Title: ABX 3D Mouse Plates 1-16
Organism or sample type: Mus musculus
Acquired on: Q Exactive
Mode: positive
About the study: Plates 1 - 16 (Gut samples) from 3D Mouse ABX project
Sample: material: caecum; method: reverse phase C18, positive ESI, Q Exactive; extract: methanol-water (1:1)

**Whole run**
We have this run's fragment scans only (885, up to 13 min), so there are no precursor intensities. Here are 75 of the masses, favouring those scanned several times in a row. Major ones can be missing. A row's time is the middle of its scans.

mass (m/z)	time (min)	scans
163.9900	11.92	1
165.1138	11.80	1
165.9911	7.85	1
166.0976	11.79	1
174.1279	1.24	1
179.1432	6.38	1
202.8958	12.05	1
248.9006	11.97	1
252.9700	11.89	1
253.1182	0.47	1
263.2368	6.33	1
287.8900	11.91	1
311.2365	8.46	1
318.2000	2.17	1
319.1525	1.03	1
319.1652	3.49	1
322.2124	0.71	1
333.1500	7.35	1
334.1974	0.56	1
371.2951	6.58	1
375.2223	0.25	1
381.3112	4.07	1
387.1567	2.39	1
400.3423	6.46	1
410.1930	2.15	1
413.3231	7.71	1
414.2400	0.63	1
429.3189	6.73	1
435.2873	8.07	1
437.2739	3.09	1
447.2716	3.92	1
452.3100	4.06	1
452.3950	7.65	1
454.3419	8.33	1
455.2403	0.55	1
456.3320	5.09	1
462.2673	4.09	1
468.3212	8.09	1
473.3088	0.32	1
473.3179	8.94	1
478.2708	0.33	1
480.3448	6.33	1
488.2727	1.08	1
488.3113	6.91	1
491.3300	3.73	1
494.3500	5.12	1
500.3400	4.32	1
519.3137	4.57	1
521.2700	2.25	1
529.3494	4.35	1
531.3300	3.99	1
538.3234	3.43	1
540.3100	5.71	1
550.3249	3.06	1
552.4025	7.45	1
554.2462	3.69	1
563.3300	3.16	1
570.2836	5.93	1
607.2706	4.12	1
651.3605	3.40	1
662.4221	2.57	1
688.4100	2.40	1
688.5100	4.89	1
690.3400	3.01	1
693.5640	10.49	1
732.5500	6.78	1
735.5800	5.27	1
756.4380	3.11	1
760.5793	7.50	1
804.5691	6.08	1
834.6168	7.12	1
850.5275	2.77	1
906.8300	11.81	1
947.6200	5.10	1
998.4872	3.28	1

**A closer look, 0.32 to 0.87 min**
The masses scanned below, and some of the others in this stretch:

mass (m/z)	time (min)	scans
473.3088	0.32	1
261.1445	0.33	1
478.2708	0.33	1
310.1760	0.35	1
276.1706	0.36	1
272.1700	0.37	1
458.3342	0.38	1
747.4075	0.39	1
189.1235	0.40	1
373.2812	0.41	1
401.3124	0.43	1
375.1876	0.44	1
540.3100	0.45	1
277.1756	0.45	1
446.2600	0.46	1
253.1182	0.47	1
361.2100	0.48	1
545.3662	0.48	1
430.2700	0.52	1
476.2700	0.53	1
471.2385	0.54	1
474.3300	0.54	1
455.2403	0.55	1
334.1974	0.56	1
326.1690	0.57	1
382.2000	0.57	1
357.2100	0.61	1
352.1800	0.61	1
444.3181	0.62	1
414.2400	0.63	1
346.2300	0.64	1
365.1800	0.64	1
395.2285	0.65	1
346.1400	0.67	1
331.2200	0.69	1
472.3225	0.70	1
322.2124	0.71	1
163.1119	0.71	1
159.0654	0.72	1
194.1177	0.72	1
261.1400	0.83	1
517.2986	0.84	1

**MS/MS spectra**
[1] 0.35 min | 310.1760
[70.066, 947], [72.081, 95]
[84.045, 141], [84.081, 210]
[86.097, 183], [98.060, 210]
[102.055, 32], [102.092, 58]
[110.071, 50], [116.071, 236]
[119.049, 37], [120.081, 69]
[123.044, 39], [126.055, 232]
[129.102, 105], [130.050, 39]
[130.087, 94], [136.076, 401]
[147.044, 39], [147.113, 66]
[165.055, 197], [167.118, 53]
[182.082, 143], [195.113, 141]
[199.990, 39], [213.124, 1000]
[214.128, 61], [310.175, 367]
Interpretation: Ion formula C15H24N3O4+; adduct and structure open. Likely class: Polypeptides. May be an in-source fragment.
Peak formulas, by exact mass: m/z 70.066 C4H8N+; m/z 72.081 C4H10N+; m/z 84.045 C4H6NO+; m/z 84.081 C5H10N+; m/z 86.097 C5H12N+; m/z 98.060 C5H8NO+; m/z 102.092 C5H12NO+; m/z 110.071 C5H8N3+; m/z 116.071 C5H10NO2+ (C10H14N2O2 lost); m/z 120.081 C8H10N+ (C7H14N2O4 lost); m/z 126.055 C6H8NO2+ (C9H16N2O2 lost); m/z 129.102 C6H13N2O+ (C9H11NO3 lost); m/z 130.087 C6H12NO2+ (C9H12N2O2 lost); m/z 136.076 C8H10NO+ (C7H14N2O3 lost); m/z 147.113 C6H15N2O2+ (C9H9NO2 lost); m/z 165.055 C9H9O3+ (C6H15N3O lost); m/z 167.118 C9H15N2O+ (C6H9NO3 lost); m/z 182.082 C9H12NO3+ (C6H12N2O lost); m/z 195.113 C10H15N2O2+ (C5H9NO2 lost); m/z 213.124 C10H17N2O3+ (C5H7NO lost); m/z 310.175 C15H24N3O4+ precursor

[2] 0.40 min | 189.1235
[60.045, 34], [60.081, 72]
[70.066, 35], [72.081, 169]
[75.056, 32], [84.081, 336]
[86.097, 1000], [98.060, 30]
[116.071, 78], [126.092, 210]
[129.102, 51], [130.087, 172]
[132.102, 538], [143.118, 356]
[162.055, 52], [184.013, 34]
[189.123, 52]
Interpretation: Level 3: C8H16N2O3 | [M+H]+ | Gly-Ile or isomer | CCC(C)C(NC(=O)CN)C(=O)O. (Organic acids and derivatives / Carboxylic acids and derivatives).
Peak formulas, by exact mass: m/z 60.045 C2H6NO+ (C6H11NO2 lost); m/z 70.066 C4H8N+ (C4H9NO3 lost); m/z 72.081 C4H10N+ (C4H7NO3 lost); m/z 75.056 C2H7N2O+ (C6H10O2 lost); m/z 84.081 C5H10N+ (C3H7NO3 lost); m/z 86.097 C5H12N+ (C3H5NO3 lost); m/z 116.071 C5H10NO2+ (C3H7NO lost); m/z 126.092 C7H12NO+ (CH5NO2 lost); m/z 129.102 C6H13N2O+ (C2H4O2 lost); m/z 130.087 C6H12NO2+ (C2H5NO lost); m/z 132.102 C6H14NO2+ (C2H3NO lost); m/z 143.118 C7H15N2O+ (CH2O2 lost); m/z 189.123 C8H17N2O3+ precursor

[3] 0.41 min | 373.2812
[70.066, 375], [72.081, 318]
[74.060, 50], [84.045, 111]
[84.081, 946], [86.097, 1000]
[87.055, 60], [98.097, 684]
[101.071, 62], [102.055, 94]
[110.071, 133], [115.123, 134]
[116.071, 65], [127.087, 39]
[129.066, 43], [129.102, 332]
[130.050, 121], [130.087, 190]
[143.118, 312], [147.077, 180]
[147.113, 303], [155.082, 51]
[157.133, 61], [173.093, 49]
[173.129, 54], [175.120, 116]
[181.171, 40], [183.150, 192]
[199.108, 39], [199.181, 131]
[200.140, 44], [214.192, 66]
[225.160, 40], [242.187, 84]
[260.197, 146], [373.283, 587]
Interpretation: Ion C18H37N4O4+, likely [M+H]+ of C18H36N4O4; structure open.
Peak formulas, by exact mass: m/z 70.066 C4H8N+; m/z 72.081 C4H10N+; m/z 74.060 C3H8NO+; m/z 84.045 C4H6NO+; m/z 84.081 C5H10N+; m/z 86.097 C5H12N+; m/z 87.055 C3H7N2O+; m/z 98.097 C6H12N+; m/z 101.071 C4H9N2O+; m/z 102.055 C4H8NO2+; m/z 110.071 C5H8N3+; m/z 115.123 C6H15N2+; m/z 116.071 C5H10NO2+; m/z 129.066 C5H9N2O2+; m/z 129.102 C6H13N2O+; m/z 130.050 C5H8NO3+; m/z 130.087 C6H12NO2+; m/z 143.118 C7H15N2O+; m/z 147.077 C5H11N2O3+; m/z 147.113 C6H15N2O2+; m/z 155.082 C7H11N2O2+; m/z 157.133 C8H17N2O+; m/z 173.093 C7H13N2O3+; m/z 173.129 C8H17N2O2+; m/z 175.120 C6H15N4O2+ (C12H22O2 lost); m/z 183.150 C10H19N2O+ (C8H18N2O3 lost); m/z 199.181 C11H23N2O+ (C7H14N2O3 lost); m/z 200.140 C9H18N3O2+ (C9H19NO2 lost); m/z 214.192 C11H24N3O+ (C7H13NO3 lost); m/z 225.160 C12H21N2O2+ (C6H16N2O2 lost); m/z 242.187 C12H24N3O2+ (C6H13NO2 lost); m/z 260.197 C12H26N3O3+ (C6H11NO lost); m/z 373.283 C18H37N4O4+ precursor

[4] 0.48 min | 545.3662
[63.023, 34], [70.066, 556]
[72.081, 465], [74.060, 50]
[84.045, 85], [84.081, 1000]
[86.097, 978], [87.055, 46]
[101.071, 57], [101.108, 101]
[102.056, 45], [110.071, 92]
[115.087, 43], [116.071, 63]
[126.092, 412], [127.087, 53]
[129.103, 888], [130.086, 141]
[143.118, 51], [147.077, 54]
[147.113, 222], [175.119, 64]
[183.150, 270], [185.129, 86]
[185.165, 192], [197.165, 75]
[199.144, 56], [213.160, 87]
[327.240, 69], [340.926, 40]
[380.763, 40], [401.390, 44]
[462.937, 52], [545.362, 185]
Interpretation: Ion C25H49N6O7+, likely [M+H]+ of C25H48N6O7; structure open.
Ranked candidates for C25H48N6O7 [M+H]+: CCC(C)C(NC(=O)C(NC(=O)C(NC(=O)C(N)CCCCN)C(C)C)C(C)C)C(=O)NC(CO)C(=O)O (in silico) 9%; CC(C)CC(NC(=O)C(NC(=O)C(NC(=O)C(N)CCCCN)C(C)C)C(C)C)C(=O)NC(CO)C(=O)O (in silico) 3%; other 88%
Peak formulas, by exact mass: m/z 70.066 C4H8N+; m/z 72.081 C4H10N+; m/z 74.060 C3H8NO+; m/z 84.045 C4H6NO+; m/z 84.081 C5H10N+; m/z 86.097 C5H12N+; m/z 87.055 C3H7N2O+; m/z 101.071 C4H9N2O+; m/z 101.108 C5H13N2+; m/z 102.056 C4H8NO2+; m/z 110.071 C5H8N3+; m/z 115.087 C5H11N2O+; m/z 116.071 C5H10NO2+; m/z 126.092 C7H12NO+; m/z 127.087 C6H11N2O+; m/z 129.103 C6H13N2O+; m/z 130.086 C6H12NO2+; m/z 143.118 C7H15N2O+; m/z 147.077 C5H11N2O3+; m/z 147.113 C6H15N2O2+; m/z 175.119 C6H15N4O2+; m/z 183.150 C10H19N2O+; m/z 185.129 C9H17N2O2+; m/z 185.165 C10H21N2O+; m/z 197.165 C11H21N2O+; m/z 199.144 C10H19N2O2+; m/z 213.160 C11H21N2O2+; m/z 327.240 C16H31N4O3+; m/z 545.362 C25H49N6O7+ precursor

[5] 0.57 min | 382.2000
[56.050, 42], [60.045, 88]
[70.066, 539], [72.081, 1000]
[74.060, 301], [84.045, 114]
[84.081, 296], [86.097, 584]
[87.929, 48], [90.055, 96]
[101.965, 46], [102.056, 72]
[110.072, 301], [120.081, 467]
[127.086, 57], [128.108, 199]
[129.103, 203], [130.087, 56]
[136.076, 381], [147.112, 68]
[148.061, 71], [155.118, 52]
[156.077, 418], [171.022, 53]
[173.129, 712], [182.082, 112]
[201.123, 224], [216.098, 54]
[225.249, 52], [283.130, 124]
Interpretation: Ion C18H28N3O6+, likely [M+H]+ of C18H27N3O6; structure open. Likely class: Polypeptides.
Ranked candidates for C18H27N3O6 [M+H]+: Val-Thr-Tyr, CC(C)C(N)C(=O)NC(C(=O)NC(Cc1ccc(O)cc1)C(=O)O)C(C)O 52%; Thr-Val-Tyr, CC(C)C(NC(=O)C(N)C(C)O)C(=O)NC(Cc1ccc(O)cc1)C(=O)O 3%; other 45%
Peak formulas, by exact mass: m/z 56.050 C3H6N+; m/z 60.045 C2H6NO+; m/z 70.066 C4H8N+; m/z 72.081 C4H10N+; m/z 74.060 C3H8NO+; m/z 84.045 C4H6NO+; m/z 84.081 C5H10N+; m/z 86.097 C5H12N+; m/z 90.055 C3H8NO2+; m/z 102.056 C4H8NO2+; m/z 110.072 C5H8N3+; m/z 120.081 C8H10N+; m/z 127.086 C6H11N2O+; m/z 128.108 C7H14NO+; m/z 129.103 C6H13N2O+; m/z 130.087 C6H12NO2+; m/z 136.076 C8H10NO+; m/z 147.112 C6H15N2O2+; m/z 148.061 C5H10NO4+; m/z 155.118 C8H15N2O+; m/z 156.077 C6H10N3O2+; m/z 173.129 C8H17N2O2+; m/z 182.082 C9H12NO3+; m/z 201.123 C9H17N2O3+ (C9H11NO3 lost); m/z 216.098 C8H14N3O4+ (C10H14O2 lost); m/z 283.130 C13H19N2O5+ (C5H9NO lost)

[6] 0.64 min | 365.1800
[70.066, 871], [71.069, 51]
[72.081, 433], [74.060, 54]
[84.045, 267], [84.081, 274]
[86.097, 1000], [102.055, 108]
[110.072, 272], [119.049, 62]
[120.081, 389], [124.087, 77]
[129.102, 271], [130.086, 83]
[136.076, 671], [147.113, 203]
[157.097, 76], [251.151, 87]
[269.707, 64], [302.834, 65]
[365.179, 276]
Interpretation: Fragments with one fitting formula: 147.113 C6H15N2O2+, 136.076 C8H10NO+, 124.087 C6H10N3+, 120.081 C8H10N+, 110.072 C5H8N3+, 102.055 C4H8NO2+, 86.097 C5H12N+, 84.081 C5H10N+, 84.045 C4H6NO+, 74.060 C3H8NO+, 72.081 C4H10N+, 70.066 C4H8N+. Possible markers: 136.076 (tyrosine immonium), 120.081 (phenylalanine immonium), 110.072 (histidine immonium).

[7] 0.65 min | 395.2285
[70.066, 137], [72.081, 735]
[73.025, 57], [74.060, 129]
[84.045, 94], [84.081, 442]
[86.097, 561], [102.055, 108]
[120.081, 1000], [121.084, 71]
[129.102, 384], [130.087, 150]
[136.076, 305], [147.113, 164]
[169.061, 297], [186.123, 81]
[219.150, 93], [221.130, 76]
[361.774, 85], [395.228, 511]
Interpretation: Ion C19H31N4O5+, likely [M+H]+ of C19H30N4O5; structure open. Likely class: Polypeptides.
Ranked candidates for C19H30N4O5 [M+H]+: FTK, CC(O)C(NC(=O)C(N)Cc1ccccc1)C(=O)NC(CCCCN)C(=O)O 11%; threonylphenylalanyllysine, CC(O)C(N)C(=O)NC(Cc1ccccc1)C(=O)NC(CCCCN)C(=O)O 5%; other 84%
Peak formulas, by exact mass: m/z 70.066 C4H8N+; m/z 72.081 C4H10N+; m/z 74.060 C3H8NO+; m/z 84.045 C4H6NO+; m/z 84.081 C5H10N+; m/z 86.097 C5H12N+; m/z 102.055 C4H8NO2+; m/z 120.081 C8H10N+; m/z 129.102 C6H13N2O+; m/z 130.087 C6H12NO2+; m/z 136.076 C8H10NO+; m/z 147.113 C6H15N2O2+; m/z 169.061 C7H9N2O3+; m/z 219.150 C13H19N2O+ (C6H12N2O4 lost); m/z 221.130 C12H17N2O2+ (C7H14N2O3 lost); m/z 395.228 C19H31N4O5+ precursor

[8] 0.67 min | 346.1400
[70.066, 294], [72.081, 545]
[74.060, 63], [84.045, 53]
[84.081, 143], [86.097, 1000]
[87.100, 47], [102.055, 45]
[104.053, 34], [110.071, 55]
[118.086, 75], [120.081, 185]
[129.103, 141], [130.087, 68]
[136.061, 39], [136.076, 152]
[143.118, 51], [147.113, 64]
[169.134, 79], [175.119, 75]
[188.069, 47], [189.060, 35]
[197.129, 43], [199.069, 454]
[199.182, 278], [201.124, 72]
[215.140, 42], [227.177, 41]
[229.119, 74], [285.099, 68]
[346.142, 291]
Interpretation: Best ion formula, uncertain: C12H25N3NaO5S+. Another ion of the same compound would help confirm this.
Peak formulas, by exact mass: m/z 70.066 C4H8N+; m/z 72.081 C4H10N+; m/z 74.060 C3H8NO+; m/z 84.045 C4H6NO+; m/z 84.081 C5H10N+; m/z 86.097 C5H12N+; m/z 102.055 C4H8NO2+; m/z 110.071 C5H8N3+; m/z 118.086 C5H12NO2+; m/z 120.081 C8H10N+; m/z 129.103 C6H13N2O+; m/z 130.087 C6H12NO2+; m/z 136.076 C8H10NO+; m/z 143.118 C7H15N2O+; m/z 147.113 C6H15N2O2+ (C6H10NNaO3S lost); m/z 169.134 C9H17N2O+ (C3H8NNaO4S lost); m/z 197.129 C10H17N2O2+; m/z 199.069 C6H12N2NaO4+ (C6H13NOS lost); m/z 199.182 C11H23N2O+ (CH2NNaO4S lost); m/z 201.124 C9H17N2O3+ (C3H8NNaO2S lost); m/z 229.119 C10H17N2O4+; m/z 346.142 C12H25N3NaO5S+ precursor

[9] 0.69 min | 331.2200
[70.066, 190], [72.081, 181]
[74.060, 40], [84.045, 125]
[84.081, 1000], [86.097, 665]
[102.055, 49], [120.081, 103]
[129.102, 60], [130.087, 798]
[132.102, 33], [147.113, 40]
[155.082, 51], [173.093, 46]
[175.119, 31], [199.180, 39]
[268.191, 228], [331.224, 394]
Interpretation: Fragments with one fitting formula: 130.087 C6H12NO2+, 120.081 C8H10N+, 86.097 C5H12N+, 84.081 C5H10N+, 84.045 C4H6NO+, 72.081 C4H10N+, 70.066 C4H8N+. Possible markers: 86.097 (leucine or isoleucine immonium), 84.081 (lysine or pipecolate immonium), 70.066 (proline immonium).

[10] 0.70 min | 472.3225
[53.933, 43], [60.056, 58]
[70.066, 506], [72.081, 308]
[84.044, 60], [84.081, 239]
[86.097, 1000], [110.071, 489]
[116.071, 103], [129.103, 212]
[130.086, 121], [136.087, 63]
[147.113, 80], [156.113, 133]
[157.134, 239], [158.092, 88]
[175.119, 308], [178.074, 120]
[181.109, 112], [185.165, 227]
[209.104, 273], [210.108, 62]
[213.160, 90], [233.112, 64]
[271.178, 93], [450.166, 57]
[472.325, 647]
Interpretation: Ion C21H42N7O5+, likely [M+H]+ of C21H41N7O5; structure open. Likely class: Polypeptides. This scan alone may not settle the call.
Peak formulas, by exact mass: m/z 70.066 C4H8N+; m/z 72.081 C4H10N+; m/z 84.044 C4H6NO+; m/z 84.081 C5H10N+; m/z 86.097 C5H12N+; m/z 110.071 C5H8N3+; m/z 116.071 C5H10NO2+; m/z 129.103 C6H13N2O+; m/z 130.086 C6H12NO2+; m/z 136.087 C7H10N3+; m/z 147.113 C6H15N2O2+; m/z 156.113 C7H14N3O+; m/z 157.134 C8H17N2O+; m/z 158.092 C6H12N3O2+; m/z 175.119 C6H15N4O2+; m/z 178.074 C7H8N5O+; m/z 181.109 C8H13N4O+; m/z 185.165 C10H21N2O+; m/z 209.104 C9H13N4O2+; m/z 213.160 C11H21N2O2+; m/z 472.325 C21H42N7O5+ precursor

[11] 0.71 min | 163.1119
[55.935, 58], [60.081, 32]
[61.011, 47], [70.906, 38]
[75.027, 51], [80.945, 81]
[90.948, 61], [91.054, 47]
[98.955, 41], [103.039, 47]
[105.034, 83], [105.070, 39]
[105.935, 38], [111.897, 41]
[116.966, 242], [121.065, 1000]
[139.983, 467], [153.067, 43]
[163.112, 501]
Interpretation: Ion C11H15O+, likely [M+H]+ of C11H14O; structure open.
Ranked candidates for C11H14O [M+H]+: 4'-Isopropylacetophenone, CC(=O)c1ccc(C(C)C)cc1 44%; other 56%
Peak formulas, by exact mass: m/z 91.054 C7H7+ (C4H8O lost); m/z 105.034 C7H5O+ (C4H10 lost); m/z 121.065 C8H9O+ (C3H6 lost); m/z 163.112 C11H15O+ precursor

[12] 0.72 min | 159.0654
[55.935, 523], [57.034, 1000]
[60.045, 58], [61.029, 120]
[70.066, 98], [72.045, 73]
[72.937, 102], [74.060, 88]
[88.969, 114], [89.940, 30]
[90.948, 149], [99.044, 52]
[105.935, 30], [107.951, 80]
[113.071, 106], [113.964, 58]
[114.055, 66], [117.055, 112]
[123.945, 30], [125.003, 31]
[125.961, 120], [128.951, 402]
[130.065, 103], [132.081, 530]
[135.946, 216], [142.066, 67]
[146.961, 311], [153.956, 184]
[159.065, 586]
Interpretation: Best ion formula, uncertain: C7H11O4+.

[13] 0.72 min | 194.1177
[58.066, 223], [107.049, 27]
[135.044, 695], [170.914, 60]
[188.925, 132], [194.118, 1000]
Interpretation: Tentatively (4-carboxyphenyl)methyl-trimethylazanium, C[N+](C)(C)Cc1ccc(C(=O)O)cc1 or a related isomer (C11H16NO2, [M]+). Likely class: Benzene and substituted derivatives.
Ranked candidates for C11H16NO2 [M]+: (4-carboxyphenyl)methyl-trimethylazanium, C[N+](C)(C)Cc1ccc(C(=O)O)cc1 43%; (3-carboxyphenyl)methyl-trimethylazanium, C[N+](C)(C)Cc1cccc(C(=O)O)c1 3%; other 54%
Peak formulas, by exact mass: m/z 58.066 C3H8N+ (C8H8O2 lost); m/z 135.044 C8H7O2+ (C3H9N lost); m/z 194.118 C11H16NO2+ precursor

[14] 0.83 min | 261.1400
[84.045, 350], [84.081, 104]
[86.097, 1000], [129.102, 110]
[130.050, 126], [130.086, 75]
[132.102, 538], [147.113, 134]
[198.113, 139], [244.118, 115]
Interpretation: Fragments with one fitting formula: 147.113 C6H15N2O2+, 132.102 C6H14NO2+, 130.086 C6H12NO2+, 129.102 C6H13N2O+, 86.097 C5H12N+, 84.081 C5H10N+, 84.045 C4H6NO+. Possible markers: 86.097 (leucine or isoleucine immonium), 84.045 (glutamate or glutamine fragment).

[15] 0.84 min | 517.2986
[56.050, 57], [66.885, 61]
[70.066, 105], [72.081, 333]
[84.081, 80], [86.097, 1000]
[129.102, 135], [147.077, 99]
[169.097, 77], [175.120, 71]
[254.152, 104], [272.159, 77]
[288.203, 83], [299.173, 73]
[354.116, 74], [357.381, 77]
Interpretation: Best ion formula, uncertain: C22H41N6O8+. This scan alone may not settle the call.
Peak formulas, by exact mass: m/z 56.050 C3H6N+; m/z 70.066 C4H8N+; m/z 72.081 C4H10N+; m/z 84.081 C5H10N+; m/z 86.097 C5H12N+; m/z 129.102 C6H13N2O+; m/z 147.077 C5H11N2O3+; m/z 169.097 C8H13N2O2+; m/z 288.203 C12H26N5O3+

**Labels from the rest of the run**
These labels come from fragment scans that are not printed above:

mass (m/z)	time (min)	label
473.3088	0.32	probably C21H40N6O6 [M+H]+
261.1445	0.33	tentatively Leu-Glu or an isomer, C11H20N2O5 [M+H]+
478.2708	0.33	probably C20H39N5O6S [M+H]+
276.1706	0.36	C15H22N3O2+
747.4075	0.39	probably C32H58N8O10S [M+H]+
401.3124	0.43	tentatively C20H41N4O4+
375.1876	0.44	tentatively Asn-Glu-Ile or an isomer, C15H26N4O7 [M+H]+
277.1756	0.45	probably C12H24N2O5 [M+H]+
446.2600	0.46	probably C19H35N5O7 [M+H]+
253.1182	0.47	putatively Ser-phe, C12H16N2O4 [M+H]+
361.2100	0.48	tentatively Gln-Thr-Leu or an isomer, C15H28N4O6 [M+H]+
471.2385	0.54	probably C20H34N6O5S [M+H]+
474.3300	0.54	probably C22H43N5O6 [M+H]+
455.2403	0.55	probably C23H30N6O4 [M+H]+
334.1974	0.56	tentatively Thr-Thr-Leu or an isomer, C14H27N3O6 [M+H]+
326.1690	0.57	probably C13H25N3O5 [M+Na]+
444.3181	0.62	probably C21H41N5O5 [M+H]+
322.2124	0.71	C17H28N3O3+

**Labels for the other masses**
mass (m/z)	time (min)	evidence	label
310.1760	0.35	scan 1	C15H24N3O4+
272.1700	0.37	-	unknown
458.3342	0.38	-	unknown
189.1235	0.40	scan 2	tentatively Gly-Ile or an isomer, C8H16N2O3 [M+H]+
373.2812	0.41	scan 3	probably C18H36N4O4 [M+H]+
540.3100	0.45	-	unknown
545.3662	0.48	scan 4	probably C25H48N6O7 [M+H]+
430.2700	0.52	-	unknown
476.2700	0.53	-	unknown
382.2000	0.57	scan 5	probably C18H27N3O6 [M+H]+
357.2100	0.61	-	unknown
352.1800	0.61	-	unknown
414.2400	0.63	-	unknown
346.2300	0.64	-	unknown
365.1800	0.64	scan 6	unknown
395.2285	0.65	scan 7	probably C19H30N4O5 [M+H]+
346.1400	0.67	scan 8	tentatively C12H25N3NaO5S+
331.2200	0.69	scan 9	unknown
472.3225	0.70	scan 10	probably C21H41N7O5 [M+H]+
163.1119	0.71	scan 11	probably C11H14O [M+H]+
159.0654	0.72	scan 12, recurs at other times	tentatively C7H11O4+ (perhaps background, or a peak's tail)
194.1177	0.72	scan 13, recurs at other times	tentatively (4-carboxyphenyl)methyl-trimethylazanium or an isomer, C11H16NO2 [M]+, usually a lab contaminant (perhaps background, or a peak's tail)
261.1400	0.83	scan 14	unknown
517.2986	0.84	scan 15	tentatively C22H41N6O8+